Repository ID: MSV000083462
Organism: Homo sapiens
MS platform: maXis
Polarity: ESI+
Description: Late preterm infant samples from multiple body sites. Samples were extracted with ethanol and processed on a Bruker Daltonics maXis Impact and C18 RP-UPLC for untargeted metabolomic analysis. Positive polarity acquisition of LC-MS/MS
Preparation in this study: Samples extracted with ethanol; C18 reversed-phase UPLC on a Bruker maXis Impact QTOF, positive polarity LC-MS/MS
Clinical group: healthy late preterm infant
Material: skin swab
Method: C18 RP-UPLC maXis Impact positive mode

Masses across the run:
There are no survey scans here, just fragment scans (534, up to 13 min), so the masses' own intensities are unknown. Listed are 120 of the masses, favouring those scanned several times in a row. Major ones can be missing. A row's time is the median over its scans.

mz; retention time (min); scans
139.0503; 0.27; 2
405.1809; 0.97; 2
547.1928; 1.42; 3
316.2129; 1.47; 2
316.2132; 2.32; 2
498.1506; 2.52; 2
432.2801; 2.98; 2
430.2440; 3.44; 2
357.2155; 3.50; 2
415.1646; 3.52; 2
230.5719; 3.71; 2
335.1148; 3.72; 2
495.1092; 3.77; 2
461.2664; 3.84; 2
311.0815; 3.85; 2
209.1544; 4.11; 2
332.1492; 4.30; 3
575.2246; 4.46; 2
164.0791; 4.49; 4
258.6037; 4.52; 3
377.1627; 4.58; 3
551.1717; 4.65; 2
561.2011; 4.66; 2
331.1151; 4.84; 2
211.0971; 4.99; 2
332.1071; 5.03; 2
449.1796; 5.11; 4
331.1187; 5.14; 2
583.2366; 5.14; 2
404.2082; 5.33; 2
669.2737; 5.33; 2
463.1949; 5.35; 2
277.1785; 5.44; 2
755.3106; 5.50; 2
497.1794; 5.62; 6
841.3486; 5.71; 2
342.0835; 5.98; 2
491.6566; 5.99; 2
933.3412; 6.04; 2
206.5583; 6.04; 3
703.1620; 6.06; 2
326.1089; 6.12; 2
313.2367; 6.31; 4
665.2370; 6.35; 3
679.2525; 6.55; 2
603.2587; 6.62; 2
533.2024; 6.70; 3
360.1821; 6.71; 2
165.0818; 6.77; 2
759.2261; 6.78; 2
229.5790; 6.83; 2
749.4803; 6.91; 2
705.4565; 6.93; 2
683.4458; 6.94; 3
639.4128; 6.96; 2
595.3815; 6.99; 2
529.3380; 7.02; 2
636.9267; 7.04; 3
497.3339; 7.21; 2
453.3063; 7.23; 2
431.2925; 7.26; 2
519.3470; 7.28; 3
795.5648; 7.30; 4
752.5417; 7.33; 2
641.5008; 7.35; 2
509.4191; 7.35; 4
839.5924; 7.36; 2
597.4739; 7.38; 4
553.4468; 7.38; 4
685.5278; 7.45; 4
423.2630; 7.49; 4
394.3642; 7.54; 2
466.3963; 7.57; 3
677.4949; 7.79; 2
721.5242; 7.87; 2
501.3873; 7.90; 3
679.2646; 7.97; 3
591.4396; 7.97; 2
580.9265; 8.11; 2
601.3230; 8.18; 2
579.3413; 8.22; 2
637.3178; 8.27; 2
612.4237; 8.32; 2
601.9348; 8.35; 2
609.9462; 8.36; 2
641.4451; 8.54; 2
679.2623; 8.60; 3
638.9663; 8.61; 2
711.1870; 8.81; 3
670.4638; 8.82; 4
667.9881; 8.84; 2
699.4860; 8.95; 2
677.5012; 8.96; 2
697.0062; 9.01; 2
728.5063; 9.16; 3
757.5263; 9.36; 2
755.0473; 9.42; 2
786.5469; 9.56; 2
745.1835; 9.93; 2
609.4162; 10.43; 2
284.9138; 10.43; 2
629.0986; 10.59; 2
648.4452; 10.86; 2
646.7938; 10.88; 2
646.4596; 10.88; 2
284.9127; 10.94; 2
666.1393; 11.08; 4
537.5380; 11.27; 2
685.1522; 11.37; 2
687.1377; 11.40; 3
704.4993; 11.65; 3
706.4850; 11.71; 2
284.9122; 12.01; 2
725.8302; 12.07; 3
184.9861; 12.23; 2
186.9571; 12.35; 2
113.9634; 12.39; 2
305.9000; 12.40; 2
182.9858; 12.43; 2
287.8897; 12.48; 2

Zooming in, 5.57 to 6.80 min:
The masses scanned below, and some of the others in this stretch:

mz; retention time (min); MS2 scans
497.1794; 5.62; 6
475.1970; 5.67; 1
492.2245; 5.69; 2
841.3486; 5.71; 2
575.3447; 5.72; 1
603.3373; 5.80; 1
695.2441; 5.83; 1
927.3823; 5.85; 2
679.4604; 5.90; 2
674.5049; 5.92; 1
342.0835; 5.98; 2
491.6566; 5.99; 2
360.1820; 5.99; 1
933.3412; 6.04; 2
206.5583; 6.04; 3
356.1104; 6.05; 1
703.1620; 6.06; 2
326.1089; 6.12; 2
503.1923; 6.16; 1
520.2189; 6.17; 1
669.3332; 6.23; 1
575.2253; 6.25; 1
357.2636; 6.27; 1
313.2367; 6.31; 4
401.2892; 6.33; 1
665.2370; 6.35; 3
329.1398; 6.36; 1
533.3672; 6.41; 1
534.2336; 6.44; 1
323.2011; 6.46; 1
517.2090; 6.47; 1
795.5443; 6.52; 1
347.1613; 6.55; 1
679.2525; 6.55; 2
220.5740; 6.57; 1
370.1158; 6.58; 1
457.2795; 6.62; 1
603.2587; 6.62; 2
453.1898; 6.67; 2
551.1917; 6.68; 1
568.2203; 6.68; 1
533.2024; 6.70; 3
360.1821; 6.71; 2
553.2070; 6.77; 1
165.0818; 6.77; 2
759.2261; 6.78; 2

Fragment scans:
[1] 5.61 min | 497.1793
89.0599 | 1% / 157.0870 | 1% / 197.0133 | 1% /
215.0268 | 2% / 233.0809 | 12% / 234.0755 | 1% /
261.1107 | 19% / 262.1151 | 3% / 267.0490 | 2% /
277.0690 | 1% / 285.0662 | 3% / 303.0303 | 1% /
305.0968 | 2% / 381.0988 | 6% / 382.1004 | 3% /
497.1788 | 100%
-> C25H30NaO9+; most likely C25H30O9 as [M+Na]+. No structure assigned. Class: Benzene and substituted derivatives.
Fragment ions: 89.0599 = C4H9O2+ | 157.0870 = C8H13O3+ | 305.0968 = C14H18NaO6+ | 381.0988 = C19H18NaO7+ | 497.1788 = precursor

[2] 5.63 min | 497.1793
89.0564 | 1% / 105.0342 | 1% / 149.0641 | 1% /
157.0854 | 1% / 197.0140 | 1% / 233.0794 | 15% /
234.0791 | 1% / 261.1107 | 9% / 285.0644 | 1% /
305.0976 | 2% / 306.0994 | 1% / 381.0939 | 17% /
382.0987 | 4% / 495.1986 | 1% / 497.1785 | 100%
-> C25H30NaO9+; most likely C25H30O9 as [M+Na]+. No structure assigned. Class: Benzene and substituted derivatives.
Fragment ions: 105.0342 = C7H5O+ | 285.0644 = C12H13O8+ | 305.0976 = C14H18NaO6+ | 381.0939 = C19H18NaO7+ | 497.1785 = precursor

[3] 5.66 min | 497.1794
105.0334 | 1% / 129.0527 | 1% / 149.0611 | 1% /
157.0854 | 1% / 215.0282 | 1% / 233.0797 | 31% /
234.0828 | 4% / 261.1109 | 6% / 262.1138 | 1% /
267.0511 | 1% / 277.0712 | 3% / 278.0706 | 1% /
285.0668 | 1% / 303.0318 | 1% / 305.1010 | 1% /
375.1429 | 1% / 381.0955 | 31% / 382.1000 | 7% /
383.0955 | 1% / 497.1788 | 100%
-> C25H30NaO9+; most likely C25H30O9 as [M+Na]+. No structure assigned. Class: Benzene and substituted derivatives.
Fragment ions: 381.0955 = C19H18NaO7+ | 497.1788 = precursor

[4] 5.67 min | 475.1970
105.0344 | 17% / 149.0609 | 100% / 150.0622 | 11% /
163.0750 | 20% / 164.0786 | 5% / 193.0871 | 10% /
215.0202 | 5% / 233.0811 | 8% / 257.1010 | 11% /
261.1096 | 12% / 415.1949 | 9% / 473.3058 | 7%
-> Elutes with scan 1, and the two masses fit one molecule, C25H30O9, as [M+Na]+ there and [M+H]+ here. So this ion is probably C25H31O9+.
Fragment ions: 105.0344 = C7H5O+ | 149.0609 = C9H9O2+ | 163.0750 = C10H11O2+ | 193.0871 = C11H13O3+ | 215.0202 = C8H7O7+ | 233.0811 = C13H13O4+ | 257.1010 = C12H17O6+ | 261.1096 = C15H17O4+

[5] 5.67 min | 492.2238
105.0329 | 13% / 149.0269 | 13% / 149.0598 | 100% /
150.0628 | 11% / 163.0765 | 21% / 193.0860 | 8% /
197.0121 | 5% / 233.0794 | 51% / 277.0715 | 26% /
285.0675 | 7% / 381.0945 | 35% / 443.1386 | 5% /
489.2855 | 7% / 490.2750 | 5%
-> Elutes with scan 1, and the two masses fit one molecule, C25H30O9, as [M+Na]+ there and [M+NH4]+ here. That would make the ion C25H34NO9+.
Fragment ions: 105.0329 = C7H5O+ | 149.0598 = C9H9O2+ | 163.0765 = C10H11O2+ | 193.0860 = C11H13O3+ | 233.0794 = C13H13O4+ | 277.0715 = C14H13O6+

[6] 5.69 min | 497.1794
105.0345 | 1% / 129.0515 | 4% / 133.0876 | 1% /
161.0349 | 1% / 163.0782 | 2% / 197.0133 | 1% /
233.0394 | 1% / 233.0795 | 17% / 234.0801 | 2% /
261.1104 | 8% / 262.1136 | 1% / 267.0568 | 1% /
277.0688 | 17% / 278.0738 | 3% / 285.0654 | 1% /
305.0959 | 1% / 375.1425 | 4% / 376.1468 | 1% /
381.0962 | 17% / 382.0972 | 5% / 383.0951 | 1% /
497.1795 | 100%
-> C25H30NaO9+; most likely C25H30O9 as [M+Na]+. No structure assigned. Class: Benzene and substituted derivatives.
Fragment ions: 105.0345 = C7H5O+ | 129.0515 = C4H10NaO3+ | 133.0876 = C6H13O3+ | 381.0962 = C19H18NaO7+ | 497.1795 = precursor

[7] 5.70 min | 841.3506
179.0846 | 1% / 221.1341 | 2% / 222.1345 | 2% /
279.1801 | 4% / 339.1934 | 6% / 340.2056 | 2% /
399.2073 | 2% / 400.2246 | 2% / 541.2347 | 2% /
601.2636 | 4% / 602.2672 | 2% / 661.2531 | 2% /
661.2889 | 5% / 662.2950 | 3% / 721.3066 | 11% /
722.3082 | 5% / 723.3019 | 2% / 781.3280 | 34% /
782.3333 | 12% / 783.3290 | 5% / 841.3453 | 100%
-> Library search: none. No formula scored well. Precursor loses C2H4O2 to 781.3280, C6H12O6 to 661.2889.

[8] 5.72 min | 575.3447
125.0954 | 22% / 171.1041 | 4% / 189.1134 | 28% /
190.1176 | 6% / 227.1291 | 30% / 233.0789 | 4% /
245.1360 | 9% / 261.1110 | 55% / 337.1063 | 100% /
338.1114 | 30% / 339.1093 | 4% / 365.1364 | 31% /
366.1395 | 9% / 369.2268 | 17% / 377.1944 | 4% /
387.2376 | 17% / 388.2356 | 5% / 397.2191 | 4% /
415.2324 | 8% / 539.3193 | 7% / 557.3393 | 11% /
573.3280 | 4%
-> Ion formula probably C29H51O11+.
Fragment ions: 125.0954 = C8H13O+ | 189.1134 = C9H17O4+ | 227.1291 = C12H19O4+ | 233.0789 = C13H13O4+ | 245.1360 = C12H21O5+ | 261.1110 = C15H17O4+ | 369.2268 = C20H33O6+ | 387.2376 = C20H35O7+ | 415.2324 = C21H35O8+ | 539.3193 = C29H47O9+ | 557.3393 = C29H49O10+

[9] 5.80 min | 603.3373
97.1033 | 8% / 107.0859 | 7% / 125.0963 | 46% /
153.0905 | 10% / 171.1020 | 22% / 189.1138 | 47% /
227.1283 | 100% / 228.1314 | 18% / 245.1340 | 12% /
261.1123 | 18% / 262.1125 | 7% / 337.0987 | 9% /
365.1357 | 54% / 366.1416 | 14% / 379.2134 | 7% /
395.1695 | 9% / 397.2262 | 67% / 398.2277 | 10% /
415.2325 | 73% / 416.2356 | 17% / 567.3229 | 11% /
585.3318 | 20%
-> Ion formula probably C30H51O12+.
Fragment ions: 107.0859 = C8H11+ | 125.0963 = C8H13O+ | 153.0905 = C9H13O2+ | 171.1020 = C9H15O3+ | 189.1138 = C9H17O4+ | 227.1283 = C12H19O4+ | 245.1340 = C19H17+ | 261.1123 = C15H17O4+ | 379.2134 = C21H31O6+ | 397.2262 = C21H33O7+ | 415.2325 = C21H35O8+ | 567.3229 = C30H47O10+ | 585.3318 = C30H49O11+

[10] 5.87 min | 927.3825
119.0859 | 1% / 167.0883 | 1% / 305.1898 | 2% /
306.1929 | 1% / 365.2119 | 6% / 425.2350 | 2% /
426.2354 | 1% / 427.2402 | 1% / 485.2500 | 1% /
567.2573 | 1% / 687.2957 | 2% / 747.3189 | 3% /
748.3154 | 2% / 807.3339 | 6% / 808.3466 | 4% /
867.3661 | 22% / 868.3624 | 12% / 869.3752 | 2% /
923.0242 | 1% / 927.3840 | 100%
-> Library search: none. No formula scored well. Precursor loses C2H4O2 to 867.3661, C6H12O6 to 747.3189.

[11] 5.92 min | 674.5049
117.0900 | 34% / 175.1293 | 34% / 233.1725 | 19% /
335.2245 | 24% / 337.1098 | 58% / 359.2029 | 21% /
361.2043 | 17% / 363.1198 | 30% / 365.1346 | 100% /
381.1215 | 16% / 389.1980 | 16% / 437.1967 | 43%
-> Ion formula probably C33H72NO12+.

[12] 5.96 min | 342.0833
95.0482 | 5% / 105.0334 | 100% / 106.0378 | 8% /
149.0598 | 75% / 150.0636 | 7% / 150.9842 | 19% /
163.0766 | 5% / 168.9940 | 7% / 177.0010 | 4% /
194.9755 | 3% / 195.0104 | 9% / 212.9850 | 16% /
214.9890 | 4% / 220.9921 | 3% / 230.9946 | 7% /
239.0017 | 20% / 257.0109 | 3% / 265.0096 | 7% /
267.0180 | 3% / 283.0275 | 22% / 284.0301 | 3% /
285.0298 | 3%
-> Reads as calcium adduct ion (CaC17H19N2OCl+).

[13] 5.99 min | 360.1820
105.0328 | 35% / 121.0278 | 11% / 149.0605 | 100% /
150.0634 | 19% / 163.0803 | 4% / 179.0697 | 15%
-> Ion formula probably C20H26NO5+.
Fragment ions: 105.0328 = C7H5O+ | 121.0278 = C7H5O2+ | 149.0605 = C9H9O2+ | 179.0697 = C10H11O3+

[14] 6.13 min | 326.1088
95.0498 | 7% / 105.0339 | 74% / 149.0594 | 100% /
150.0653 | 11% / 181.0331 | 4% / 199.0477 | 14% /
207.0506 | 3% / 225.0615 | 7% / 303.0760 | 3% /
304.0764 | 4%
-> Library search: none. No formula scored well.

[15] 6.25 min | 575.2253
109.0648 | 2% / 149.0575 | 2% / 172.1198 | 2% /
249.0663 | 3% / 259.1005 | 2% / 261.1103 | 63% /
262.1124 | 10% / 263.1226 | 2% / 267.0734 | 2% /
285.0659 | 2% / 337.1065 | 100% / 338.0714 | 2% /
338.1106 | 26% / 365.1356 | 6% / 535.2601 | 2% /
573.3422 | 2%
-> Ion formula probably C31H36NaO9+.

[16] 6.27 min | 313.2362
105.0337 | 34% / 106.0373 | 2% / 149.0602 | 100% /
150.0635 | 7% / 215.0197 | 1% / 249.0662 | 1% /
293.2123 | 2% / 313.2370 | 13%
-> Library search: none. Candidate ion formulas, none certain: C18H33O4+ 0.33.

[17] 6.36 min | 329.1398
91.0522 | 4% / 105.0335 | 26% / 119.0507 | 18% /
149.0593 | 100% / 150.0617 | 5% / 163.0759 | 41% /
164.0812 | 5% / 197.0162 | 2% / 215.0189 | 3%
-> Tentatively 2-(2-benzoyloxyethoxy)ethyl 4-methylbenzoate, Cc1ccc(C(=O)OCCOCCOC(=O)c2ccccc2)cc1 (C19H20O5, [M+H]+). Class: Benzene and substituted derivatives.
Ranked candidates for C19H20O5 [M+H]+: 2-(2-benzoyloxyethoxy)ethyl 4-methylbenzoate, Cc1ccc(C(=O)OCCOCCOC(=O)c2ccccc2)cc1 61% | none of these 39%
Fragment ions: 105.0335 = C7H5O+ | 119.0507 = C8H7O+ | 149.0593 = C9H9O2+ | 163.0759 = C10H11O2+

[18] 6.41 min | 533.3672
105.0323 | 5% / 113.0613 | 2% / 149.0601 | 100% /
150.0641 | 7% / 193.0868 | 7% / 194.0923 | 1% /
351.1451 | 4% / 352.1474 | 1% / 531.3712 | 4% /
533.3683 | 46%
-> Ion formula probably C26H54NaO9+. This ion alone may not settle the call.
Fragment ions: 149.0601 = C9H9O2+ | 193.0868 = C11H13O3+ | 533.3683 = precursor

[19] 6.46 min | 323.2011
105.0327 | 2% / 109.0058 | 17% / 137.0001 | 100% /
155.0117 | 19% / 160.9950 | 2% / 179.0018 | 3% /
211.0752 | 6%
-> C15H32O5P+; most likely C15H31O5P as [M+H]+. No structure assigned. Class: Organic phosphonic acids and derivatives. This scan alone may not settle the call.
Ranked candidates for C15H31O5P [M+H]+: butyl 3-dibutoxyphosphorylpropanoate, CCCCOC(=O)CCP(=O)(OCCCC)OCCCC 36% | none of these 64%
Fragment ions: 109.0058 = C2H6O3P+ | 137.0001 = C3H6O4P+ | 211.0752 = C7H16O5P+

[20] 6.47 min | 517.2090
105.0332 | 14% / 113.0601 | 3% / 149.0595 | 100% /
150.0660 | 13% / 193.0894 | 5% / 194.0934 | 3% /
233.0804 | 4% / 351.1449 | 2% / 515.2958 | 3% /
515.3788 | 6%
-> C27H33O10+; most likely C27H32O10 as [M+H]+. No structure assigned. Class: Benzene and substituted derivatives.
Ranked candidates for C27H32O10 [M+H]+: O=C(CCCC(=O)OCCOCCOC(=O)c1ccccc1)OCCOCCOC(=O)c1ccccc1 (in silico) 15% | CC(C)(C(=O)OCCOCCOC(=O)c1ccccc1)C(=O)OCCOCCOC(=O)c1ccccc1 (in silico) 3% | none of these 82%
Fragment ions: 105.0332 = C7H5O+ | 149.0595 = C9H9O2+

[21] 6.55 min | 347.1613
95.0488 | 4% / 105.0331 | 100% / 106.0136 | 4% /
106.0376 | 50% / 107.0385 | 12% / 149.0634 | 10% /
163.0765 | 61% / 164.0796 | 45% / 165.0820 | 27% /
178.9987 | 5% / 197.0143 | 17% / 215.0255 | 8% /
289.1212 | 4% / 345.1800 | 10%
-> Ion formula probably C14H29NaO6P+. This scan alone may not settle the call.
Fragment ions: 163.0765 = C10H11O2+

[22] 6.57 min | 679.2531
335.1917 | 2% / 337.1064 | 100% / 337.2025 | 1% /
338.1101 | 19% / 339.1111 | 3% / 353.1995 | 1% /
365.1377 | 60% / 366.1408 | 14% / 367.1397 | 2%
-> Ion formula probably C38H40NaO10+. This ion alone may not settle the call.

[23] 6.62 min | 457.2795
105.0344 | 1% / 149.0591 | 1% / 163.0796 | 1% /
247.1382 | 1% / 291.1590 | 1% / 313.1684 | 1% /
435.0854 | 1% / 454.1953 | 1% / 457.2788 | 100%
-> Ion formula probably C22H42NaO8+. This scan alone may not settle the call.

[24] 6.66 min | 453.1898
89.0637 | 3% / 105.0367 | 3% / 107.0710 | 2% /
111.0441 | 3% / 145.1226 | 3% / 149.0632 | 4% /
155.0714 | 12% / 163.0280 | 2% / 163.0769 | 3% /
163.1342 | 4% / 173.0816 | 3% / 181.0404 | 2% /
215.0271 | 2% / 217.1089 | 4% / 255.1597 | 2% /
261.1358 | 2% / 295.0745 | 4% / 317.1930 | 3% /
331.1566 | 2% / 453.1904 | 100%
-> Ion formula probably C24H30NaO7+. This scan alone may not settle the call.
Ranked candidates for C24H30O7 [M+Na]+: CC(COCCOCCOCC(C)OC(=O)c1ccccc1)OC(=O)c1ccccc1 16% | none of these 84%
Fragment ions: 107.0710 = C4H11O3+ | 111.0441 = C6H7O2+ | 145.1226 = C8H17O2+ | 155.0714 = C8H11O3+ | 163.0769 = C10H11O2+ | 163.1342 = C8H19O3+ | 173.0816 = C8H13O4+ | 217.1089 = C10H17O5+ | 261.1358 = C12H21O6+ | 317.1930 = C23H25O+ | 331.1566 = C19H23O5+ | 453.1904 = precursor

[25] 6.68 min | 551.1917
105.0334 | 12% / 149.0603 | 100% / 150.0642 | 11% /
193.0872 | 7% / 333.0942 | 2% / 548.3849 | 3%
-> C30H31O10+; most likely C30H30O10 as [M+H]+. No structure assigned. This scan alone may not settle the call.
Ranked candidates for C30H30O10 [M+H]+: O=C(OCCOCCOC(=O)c1ccccc1C(=O)OCCOCCOC(=O)c1ccccc1)c1ccccc1 (in silico) 14% | none of these 86%
Fragment ions: 105.0334 = C7H5O+ | 149.0603 = C9H9O2+ | 193.0872 = C11H13O3+

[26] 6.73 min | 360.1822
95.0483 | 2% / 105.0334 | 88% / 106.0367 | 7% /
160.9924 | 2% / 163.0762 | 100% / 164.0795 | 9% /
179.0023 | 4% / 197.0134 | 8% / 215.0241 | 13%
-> Tentatively Di(propylene glycol) dibenzoate, CC(COCC(C)OC(=O)c1ccccc1)OC(=O)c1ccccc1 (C20H22O5, [M+NH4]+). Class: Benzene and substituted derivatives.
Ranked candidates for C20H22O5 [M+NH4]+: Di(propylene glycol) dibenzoate, CC(COCC(C)OC(=O)c1ccccc1)OC(=O)c1ccccc1 62% | 2-(2-benzoyloxypropoxy)propyl benzoate, CC(COC(=O)c1ccccc1)OCC(C)OC(=O)c1ccccc1 14% | 2-(1-benzoyloxypropan-2-yloxy)propyl benzoate, CC(COC(=O)c1ccccc1)OC(C)COC(=O)c1ccccc1 6% | 3-(3-benzoyloxypropoxy)propyl benzoate, O=C(OCCCOCCCOC(=O)c1ccccc1)c1ccccc1 4% | none of these 14%
Fragment ions: 105.0334 = C7H5O+ | 163.0762 = C10H11O2+

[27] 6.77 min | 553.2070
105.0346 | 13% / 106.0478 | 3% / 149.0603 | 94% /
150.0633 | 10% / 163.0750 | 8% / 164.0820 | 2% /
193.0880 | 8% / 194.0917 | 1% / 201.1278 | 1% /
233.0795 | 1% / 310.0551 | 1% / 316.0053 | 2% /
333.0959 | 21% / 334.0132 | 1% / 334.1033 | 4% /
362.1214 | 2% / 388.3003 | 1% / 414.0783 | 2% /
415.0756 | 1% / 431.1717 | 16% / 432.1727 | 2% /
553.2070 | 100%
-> C28H34NaO10+; most likely C28H34O10 as [M+Na]+. No structure assigned.
Fragment ions: 105.0346 = C7H5O+ | 149.0603 = C9H9O2+ | 193.0880 = C11H13O3+ | 553.2070 = precursor

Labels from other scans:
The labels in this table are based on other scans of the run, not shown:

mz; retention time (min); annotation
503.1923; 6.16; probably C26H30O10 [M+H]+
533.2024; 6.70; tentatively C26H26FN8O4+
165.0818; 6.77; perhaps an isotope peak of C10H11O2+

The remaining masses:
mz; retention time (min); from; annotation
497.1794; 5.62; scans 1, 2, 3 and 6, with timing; probably [M+Na]+ of the molecule that gives 475.1970 (C25H30O9)
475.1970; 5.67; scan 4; probably C25H30O9 [M+H]+
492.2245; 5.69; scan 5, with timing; probably [M+NH4]+ of the molecule that gives 475.1970 (C25H30O9)
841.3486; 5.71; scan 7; no label
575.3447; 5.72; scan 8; tentatively C29H51O11+
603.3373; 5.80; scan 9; tentatively C30H51O12+
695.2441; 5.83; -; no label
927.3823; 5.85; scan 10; no label
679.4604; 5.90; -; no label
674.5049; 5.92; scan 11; tentatively C33H72NO12+
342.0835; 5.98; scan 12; probably a calcium adduct ion
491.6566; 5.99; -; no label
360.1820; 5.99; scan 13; tentatively C20H26NO5+
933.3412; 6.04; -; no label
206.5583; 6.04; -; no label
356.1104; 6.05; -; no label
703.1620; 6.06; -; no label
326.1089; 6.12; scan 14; no label
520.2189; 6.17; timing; probably [M+NH4]+ of the molecule that gives 503.1923 (C26H30O10)
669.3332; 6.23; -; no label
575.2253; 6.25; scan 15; tentatively C31H36NaO9+
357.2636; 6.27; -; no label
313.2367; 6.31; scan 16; no label
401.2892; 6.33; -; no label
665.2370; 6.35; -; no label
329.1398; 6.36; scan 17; tentatively 2-(2-benzoyloxyethoxy)ethyl 4-methylbenzoate, C19H20O5 [M+H]+, usually a lab contaminant
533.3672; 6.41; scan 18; tentatively C26H54NaO9+
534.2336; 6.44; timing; probably [M+NH4]+ of the molecule that gives 517.2090 (C27H32O10)
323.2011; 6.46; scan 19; probably C15H31O5P [M+H]+
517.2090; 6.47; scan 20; probably C27H32O10 [M+H]+
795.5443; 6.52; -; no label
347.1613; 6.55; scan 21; tentatively C14H29NaO6P+
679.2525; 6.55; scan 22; tentatively C38H40NaO10+
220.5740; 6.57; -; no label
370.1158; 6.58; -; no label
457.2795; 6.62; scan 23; tentatively C22H42NaO8+
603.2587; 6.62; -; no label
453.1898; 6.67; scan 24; tentatively C24H30NaO7+
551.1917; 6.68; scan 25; probably C30H30O10 [M+H]+
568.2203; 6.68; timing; probably [M+NH4]+ of the molecule that gives 551.1917 (C30H30O10)
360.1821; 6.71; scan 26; tentatively Di(propylene glycol) dibenzoate, C20H22O5 [M+NH4]+, usually a lab contaminant
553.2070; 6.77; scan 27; probably C28H34O10 [M+Na]+
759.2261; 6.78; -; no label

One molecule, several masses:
- At 5.67 min, 3 masses probably come from one molecule, C25H30O9: 475.1970 [M+H]+, 497.1794 [M+Na]+ and 492.2245 [M+NH4]+.
- At 6.16 min, 2 masses probably come from one molecule, C26H30O10: 503.1923 [M+H]+ and 520.2189 [M+NH4]+.
- At 6.47 min, 2 masses probably come from one molecule, C27H32O10: 517.2090 [M+H]+ and 534.2336 [M+NH4]+.
- At 6.68 min, 2 masses probably come from one molecule, C30H30O10: 551.1917 [M+H]+ and 568.2203 [M+NH4]+.